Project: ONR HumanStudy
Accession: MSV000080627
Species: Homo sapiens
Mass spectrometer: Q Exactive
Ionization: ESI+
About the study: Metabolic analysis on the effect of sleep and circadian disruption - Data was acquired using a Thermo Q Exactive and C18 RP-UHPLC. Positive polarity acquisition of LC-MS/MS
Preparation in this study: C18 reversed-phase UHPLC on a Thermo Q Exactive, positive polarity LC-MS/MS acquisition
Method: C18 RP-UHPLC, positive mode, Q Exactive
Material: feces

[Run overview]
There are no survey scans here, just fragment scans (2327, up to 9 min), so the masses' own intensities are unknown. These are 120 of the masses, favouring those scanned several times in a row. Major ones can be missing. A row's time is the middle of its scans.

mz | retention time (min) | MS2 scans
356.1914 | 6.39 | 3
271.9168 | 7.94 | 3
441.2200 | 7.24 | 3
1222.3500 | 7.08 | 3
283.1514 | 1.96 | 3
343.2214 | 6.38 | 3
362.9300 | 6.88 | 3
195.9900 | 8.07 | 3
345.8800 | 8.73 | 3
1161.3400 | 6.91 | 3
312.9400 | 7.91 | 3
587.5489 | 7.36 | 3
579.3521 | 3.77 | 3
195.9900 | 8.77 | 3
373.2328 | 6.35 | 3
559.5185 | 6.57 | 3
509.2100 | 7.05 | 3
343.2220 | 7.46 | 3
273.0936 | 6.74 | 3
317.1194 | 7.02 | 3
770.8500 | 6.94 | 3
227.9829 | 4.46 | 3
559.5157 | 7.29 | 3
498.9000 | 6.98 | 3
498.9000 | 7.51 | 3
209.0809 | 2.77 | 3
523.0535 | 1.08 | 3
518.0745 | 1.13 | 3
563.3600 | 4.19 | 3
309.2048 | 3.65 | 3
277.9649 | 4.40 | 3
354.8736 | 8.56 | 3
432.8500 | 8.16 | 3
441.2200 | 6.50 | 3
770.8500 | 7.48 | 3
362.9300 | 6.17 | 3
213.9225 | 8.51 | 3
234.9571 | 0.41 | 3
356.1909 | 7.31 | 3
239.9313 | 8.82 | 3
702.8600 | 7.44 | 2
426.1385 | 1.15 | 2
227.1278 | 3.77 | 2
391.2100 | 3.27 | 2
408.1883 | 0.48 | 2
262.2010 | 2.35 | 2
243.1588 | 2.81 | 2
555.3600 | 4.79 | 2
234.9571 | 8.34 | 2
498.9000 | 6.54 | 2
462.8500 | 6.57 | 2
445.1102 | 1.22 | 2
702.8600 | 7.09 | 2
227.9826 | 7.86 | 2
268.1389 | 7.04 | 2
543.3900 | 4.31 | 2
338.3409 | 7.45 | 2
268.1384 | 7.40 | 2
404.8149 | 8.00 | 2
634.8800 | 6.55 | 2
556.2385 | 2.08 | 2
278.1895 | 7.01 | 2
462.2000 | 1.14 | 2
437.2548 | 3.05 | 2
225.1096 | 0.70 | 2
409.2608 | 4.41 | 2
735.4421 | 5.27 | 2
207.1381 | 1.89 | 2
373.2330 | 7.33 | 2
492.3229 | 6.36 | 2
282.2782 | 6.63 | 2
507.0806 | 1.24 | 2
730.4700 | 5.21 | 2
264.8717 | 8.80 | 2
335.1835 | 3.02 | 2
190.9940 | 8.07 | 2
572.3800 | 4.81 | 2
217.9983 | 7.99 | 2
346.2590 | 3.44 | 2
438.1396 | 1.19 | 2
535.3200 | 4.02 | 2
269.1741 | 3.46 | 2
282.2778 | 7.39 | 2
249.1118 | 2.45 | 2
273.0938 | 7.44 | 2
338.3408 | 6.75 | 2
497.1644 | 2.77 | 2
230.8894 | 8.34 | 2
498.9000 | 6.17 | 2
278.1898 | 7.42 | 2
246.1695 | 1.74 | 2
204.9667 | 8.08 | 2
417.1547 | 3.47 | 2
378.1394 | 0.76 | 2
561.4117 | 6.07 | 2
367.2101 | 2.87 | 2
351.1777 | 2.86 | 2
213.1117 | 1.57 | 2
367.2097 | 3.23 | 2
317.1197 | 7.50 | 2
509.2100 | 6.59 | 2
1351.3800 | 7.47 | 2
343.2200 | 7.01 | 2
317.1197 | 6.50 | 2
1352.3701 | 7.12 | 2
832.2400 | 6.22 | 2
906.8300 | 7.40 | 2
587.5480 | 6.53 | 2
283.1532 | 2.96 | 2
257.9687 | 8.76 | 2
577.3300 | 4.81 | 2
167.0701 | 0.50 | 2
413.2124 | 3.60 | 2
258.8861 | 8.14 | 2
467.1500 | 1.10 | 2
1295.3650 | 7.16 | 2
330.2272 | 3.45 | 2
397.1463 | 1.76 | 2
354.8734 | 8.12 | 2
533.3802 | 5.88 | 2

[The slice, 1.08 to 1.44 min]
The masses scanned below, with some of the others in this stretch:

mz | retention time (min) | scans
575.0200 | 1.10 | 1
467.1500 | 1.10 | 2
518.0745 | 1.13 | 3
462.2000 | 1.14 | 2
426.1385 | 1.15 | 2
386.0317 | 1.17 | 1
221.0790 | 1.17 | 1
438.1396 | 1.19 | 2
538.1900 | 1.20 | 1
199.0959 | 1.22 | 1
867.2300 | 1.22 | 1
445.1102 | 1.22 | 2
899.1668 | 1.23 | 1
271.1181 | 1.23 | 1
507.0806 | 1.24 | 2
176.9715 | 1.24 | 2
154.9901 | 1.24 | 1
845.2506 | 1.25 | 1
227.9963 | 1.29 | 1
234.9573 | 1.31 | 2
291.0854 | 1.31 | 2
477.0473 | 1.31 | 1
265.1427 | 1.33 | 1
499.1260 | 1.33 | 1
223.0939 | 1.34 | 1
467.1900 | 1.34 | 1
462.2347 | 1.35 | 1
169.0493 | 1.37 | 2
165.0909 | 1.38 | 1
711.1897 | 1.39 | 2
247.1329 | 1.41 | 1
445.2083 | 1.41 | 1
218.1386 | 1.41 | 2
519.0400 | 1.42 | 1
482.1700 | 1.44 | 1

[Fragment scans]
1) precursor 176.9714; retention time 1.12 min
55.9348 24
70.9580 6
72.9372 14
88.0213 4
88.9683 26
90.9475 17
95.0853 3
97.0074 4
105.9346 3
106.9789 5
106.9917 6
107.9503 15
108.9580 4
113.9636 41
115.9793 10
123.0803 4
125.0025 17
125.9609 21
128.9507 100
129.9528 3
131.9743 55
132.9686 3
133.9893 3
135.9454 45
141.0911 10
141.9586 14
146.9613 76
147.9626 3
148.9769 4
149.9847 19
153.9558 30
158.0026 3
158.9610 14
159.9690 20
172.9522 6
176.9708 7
Likely inorganic or metal-containing ion. Estimated probability 0.80.

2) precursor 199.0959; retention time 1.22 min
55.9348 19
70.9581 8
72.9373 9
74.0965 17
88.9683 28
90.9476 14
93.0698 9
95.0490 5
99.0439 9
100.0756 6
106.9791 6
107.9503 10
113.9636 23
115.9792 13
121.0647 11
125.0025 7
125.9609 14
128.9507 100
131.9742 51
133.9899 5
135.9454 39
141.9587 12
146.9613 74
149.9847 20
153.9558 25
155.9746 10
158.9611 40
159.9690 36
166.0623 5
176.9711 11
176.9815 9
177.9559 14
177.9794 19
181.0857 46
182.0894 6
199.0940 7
Composition C10H15O4+; not identified further. This scan alone may not settle the call. Some main peaks are unassigned, so the spectrum may be mixed.

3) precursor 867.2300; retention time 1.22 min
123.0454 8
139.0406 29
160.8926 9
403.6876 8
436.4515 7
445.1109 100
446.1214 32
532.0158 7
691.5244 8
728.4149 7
Composition C40H44NaO20+; not identified further. Estimated probability 0.92. Likely class: Flavonoids.
Fragment ions: 123.0454 C7H7O2+

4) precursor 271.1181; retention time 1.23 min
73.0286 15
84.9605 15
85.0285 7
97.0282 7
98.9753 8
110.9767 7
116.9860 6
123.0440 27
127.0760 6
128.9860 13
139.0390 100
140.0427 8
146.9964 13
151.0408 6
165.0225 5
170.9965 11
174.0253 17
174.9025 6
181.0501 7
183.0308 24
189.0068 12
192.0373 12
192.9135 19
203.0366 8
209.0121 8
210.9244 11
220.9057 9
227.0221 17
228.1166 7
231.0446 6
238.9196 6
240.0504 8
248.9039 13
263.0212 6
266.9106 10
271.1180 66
Low-mass fragments fit 85.0285 C4H5O2+, 73.0286 C3H5O2+.

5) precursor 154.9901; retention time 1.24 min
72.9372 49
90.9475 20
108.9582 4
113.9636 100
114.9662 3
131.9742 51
Likely inorganic or metal-containing ion. Estimated probability 0.80.

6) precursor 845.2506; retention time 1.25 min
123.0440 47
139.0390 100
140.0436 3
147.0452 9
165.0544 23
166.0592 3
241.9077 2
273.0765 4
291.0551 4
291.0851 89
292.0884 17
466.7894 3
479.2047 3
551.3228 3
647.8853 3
Tentative composition C40H45O20+. This ion alone may not settle the call. Estimated probability 0.90.
Fragment ions: 291.0851 C15H15O6+ | 291.0551 C7H15O12+ | 165.0544 C9H9O3+ | 147.0452 C9H7O2+ | 139.0390 C7H7O3+ | 123.0440 C7H7O2+

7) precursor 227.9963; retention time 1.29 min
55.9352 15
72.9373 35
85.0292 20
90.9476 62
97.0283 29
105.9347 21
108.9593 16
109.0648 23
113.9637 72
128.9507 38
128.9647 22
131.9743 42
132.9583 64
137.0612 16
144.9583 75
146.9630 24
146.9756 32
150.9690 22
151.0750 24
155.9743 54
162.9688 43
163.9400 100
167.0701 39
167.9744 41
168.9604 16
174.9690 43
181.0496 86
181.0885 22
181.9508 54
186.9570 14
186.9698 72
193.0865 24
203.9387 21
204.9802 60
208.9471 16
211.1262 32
Losses from the precursor: C2H4O2 to 167.9744. Low-mass fragments fit 85.0292 C4H5O2+.

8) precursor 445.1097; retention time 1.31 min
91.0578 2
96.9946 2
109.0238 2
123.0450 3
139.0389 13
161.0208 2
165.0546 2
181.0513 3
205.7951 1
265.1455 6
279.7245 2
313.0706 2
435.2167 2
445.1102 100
C20H22NaO10+; most likely C20H22O10 as [M+Na]+. No structure assigned. Estimated probability 0.88. Likely class: Flavonoids. This scan alone may not settle the call.
Fragment ions: 445.1102 precursor | 165.0546 C9H9O3+ | 161.0208 C7H6NaO3+ | 139.0389 C7H7O3+ | 123.0450 C7H7O2+
Candidates for C20H22O10 [M+Na]+, with the chance of each: OCC1OC(Oc2cc(O)c3c(c2)OC(c2ccc(O)c(O)c2)C(O)C3)C(O)C1O, p=0.20 | Oc1ccc(C2Oc3cc(OC4OCC(O)C(O)C4O)cc(O)c3CC2O)cc1O, p=0.17 | something else, p=0.63

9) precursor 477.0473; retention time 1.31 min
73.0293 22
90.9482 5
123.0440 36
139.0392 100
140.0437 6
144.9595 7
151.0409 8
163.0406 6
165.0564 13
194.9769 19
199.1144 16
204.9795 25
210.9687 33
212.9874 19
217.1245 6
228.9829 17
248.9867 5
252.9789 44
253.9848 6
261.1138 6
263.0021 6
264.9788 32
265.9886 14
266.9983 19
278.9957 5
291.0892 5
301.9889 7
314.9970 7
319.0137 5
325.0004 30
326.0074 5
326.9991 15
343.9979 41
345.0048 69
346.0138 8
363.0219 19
Losses from the precursor: C5H8O4 to 345.0048. Low-mass fragments fit 73.0293 C3H5O2+.

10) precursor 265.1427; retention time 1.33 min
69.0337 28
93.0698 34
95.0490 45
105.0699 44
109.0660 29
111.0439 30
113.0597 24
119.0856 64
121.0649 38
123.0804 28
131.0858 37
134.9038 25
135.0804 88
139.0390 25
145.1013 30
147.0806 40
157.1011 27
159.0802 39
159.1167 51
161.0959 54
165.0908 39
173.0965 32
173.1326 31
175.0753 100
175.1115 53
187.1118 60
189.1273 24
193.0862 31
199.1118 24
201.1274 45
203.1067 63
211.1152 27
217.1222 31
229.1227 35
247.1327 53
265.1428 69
Composition C15H21O4+; not identified further. Estimated probability 1.00.
Fragment ions: 265.1428 precursor | 247.1327 C15H19O3+ (loss of H2O) | 229.1227 C15H17O2+ (loss of 2 H2O) | 217.1222 C14H17O2+ (loss of CH4O2) | 203.1067 C13H15O2+ (loss of C2H6O2) | 201.1274 C14H17O+ (loss of CH2O2 + H2O) | 199.1118 C14H15O+ | 193.0862 C11H13O3+ (loss of C4H8O) | 189.1273 C13H17O+ (loss of C2H4O3) | 187.1118 C13H15O+ (loss of C2H6O3) | 175.1115 C12H15O+ (loss of C3H6O3) | 175.0753 C11H11O2+ (loss of C4H10O2) | 173.1326 C13H17+ (loss of C2H4O4) | 173.0965 C12H13O+ (loss of C3H8O3) | 165.0908 C10H13O2+ | 161.0959 C11H13O+ | 159.1167 C12H15+ | 159.0802 C11H11O+ | 157.1011 C12H13+ | 147.0806 C10H11O+ | 145.1013 C11H13+ | 139.0390 C7H7O3+ | 135.0804 C9H11O+ | 131.0858 C10H11+ | 121.0649 C8H9O+ | 119.0856 C9H11+ | 113.0597 C6H9O2+ | 111.0439 C6H7O2+ | 109.0660 C7H9O+ | 105.0699 C8H9+ | 95.0490 C6H7O+ | 93.0698 C7H9+ | 69.0337 C4H5O+

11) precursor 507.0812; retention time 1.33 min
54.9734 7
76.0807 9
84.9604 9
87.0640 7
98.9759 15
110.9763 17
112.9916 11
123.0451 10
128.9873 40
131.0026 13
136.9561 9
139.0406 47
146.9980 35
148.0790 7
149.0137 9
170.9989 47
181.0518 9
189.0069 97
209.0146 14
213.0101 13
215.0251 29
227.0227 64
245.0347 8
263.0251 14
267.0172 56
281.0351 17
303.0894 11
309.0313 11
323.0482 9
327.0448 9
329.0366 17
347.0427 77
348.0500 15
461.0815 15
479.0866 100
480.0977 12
Likely metal adduct ion. Estimated probability 0.75.

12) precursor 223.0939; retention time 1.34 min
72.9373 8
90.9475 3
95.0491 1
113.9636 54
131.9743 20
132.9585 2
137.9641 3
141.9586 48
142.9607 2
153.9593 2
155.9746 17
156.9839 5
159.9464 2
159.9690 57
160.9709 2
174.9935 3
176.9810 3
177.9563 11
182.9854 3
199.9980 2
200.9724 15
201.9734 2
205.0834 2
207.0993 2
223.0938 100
Tentative composition C10H16NaO4+. This scan alone may not settle the call. Some main peaks are unassigned, so the spectrum may be mixed.

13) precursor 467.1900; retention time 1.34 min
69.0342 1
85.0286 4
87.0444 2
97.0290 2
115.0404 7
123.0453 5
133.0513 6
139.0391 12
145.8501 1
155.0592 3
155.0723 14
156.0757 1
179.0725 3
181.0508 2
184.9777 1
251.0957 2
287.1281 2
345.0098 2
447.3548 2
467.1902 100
Tentative composition C21H32NaO10+. This scan alone may not settle the call. Estimated probability 0.71.
Fragment ions: 467.1902 precursor | 287.1281 C15H20NaO4+ | 181.0508 C9H9O4+ | 139.0391 C7H7O3+ | 123.0453 C7H7O2+ | 115.0404 C5H7O3+ | 97.0290 C5H5O2+ | 87.0444 C4H7O2+ | 85.0286 C4H5O2+ | 69.0342 C4H5O+

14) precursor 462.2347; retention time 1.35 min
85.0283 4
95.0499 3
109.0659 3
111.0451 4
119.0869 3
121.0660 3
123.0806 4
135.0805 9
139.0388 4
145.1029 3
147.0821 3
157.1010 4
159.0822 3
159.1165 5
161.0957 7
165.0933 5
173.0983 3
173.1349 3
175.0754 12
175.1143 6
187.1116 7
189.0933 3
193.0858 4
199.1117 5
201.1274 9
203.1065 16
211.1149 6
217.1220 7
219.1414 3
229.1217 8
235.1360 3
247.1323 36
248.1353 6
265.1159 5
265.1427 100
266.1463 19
C21H36NO10+; most likely C21H32O10 as [M+NH4]+. No structure assigned. Estimated probability 0.99. Likely class: Prenol lipids.
Fragment ions: 265.1427 C15H21O4+ | 247.1323 C15H19O3+ | 229.1217 C15H17O2+ | 217.1220 C14H17O2+ | 203.1065 C13H15O2+ | 201.1274 C14H17O+ | 199.1117 C14H15O+ | 193.0858 C11H13O3+ | 187.1116 C13H15O+ | 175.0754 C11H11O2+ | 161.0957 C11H13O+ | 159.1165 C12H15+ | 157.1010 C12H13+ | 139.0388 C7H7O3+ | 135.0805 C9H11O+
Candidates for C21H32O10 [M+NH4]+, with the chance of each: dihydrophaseic acid 4-O-glucoside, CC(C=CC1(O)C2(C)COC1(C)CC(OC1OC(CO)C(O)C(O)C1O)C2)=CC(=O)O, p=0.28 | CC1C2(OC3OC(CO)C(O)C(O)C3O)CC34CC(=O)OC3(CC(O)C4C)C1(C)CO2, p=0.05 | something else, p=0.67

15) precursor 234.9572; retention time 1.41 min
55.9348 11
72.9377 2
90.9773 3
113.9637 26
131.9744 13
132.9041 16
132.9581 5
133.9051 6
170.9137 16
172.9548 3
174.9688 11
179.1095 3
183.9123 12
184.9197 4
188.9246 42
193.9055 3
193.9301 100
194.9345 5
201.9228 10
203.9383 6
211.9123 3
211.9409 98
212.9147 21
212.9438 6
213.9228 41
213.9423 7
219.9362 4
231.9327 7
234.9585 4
Likely inorganic or metal-containing ion. Estimated probability 0.80.

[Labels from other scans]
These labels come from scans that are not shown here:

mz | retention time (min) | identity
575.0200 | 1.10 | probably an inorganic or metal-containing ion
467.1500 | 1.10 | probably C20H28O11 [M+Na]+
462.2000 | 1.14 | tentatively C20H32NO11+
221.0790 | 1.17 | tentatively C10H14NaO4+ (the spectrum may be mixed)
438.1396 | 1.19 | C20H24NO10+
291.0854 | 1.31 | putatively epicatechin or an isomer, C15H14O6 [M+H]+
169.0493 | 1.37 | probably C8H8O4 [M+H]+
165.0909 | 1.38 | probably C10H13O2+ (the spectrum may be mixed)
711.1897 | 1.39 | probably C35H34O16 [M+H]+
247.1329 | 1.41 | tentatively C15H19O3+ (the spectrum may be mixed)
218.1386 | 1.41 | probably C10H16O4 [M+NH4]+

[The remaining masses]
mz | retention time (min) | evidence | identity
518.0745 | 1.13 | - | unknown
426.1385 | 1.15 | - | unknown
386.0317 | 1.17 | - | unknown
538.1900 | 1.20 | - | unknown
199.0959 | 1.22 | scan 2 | probably C10H15O4+ (the spectrum may be mixed)
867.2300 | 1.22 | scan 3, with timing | probably [2M+Na]+ of the molecule that gives 445.1102 (C20H22O10)
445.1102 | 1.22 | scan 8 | probably C20H22O10 [M+Na]+
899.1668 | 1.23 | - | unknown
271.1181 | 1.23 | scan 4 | unknown
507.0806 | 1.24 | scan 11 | probably a metal adduct ion
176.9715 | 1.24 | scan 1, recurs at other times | probably an inorganic or metal-containing ion (perhaps background, or a peak's tail)
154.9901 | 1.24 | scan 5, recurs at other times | probably an inorganic or metal-containing ion (perhaps background, or a peak's tail)
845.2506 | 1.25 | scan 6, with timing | probably [2M+H]+ of the molecule that gives 445.1102 (C20H22O10)
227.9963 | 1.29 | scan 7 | unknown
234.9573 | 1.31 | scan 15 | probably an inorganic or metal-containing ion
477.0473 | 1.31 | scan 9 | unknown
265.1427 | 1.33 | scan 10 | C15H21O4+
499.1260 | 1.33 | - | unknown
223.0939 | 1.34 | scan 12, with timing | probably [M+Na]+ of the molecule that gives 218.1386 (C10H16O4)
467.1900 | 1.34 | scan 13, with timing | probably [M+Na]+ of the molecule that gives 462.2347 (C21H32O10)
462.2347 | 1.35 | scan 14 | probably C21H32O10 [M+NH4]+
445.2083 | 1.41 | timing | probably [M+H]+ of the molecule that gives 462.2347 (C21H32O10)
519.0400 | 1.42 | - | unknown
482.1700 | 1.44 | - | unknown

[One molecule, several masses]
- At 1.22 min, 3 masses probably come from one molecule, C20H22O10: 445.1102 [M+Na]+, 845.2506 [2M+H]+ and 867.2300 [2M+Na]+.
- At 1.35 min, 3 masses probably come from one molecule, C21H32O10: 462.2347 [M+NH4]+, 445.2083 [M+H]+ and 467.1900 [M+Na]+.
- At 1.41 min, 2 masses probably come from one molecule, C10H16O4: 218.1386 [M+NH4]+ and 223.0939 [M+Na]+.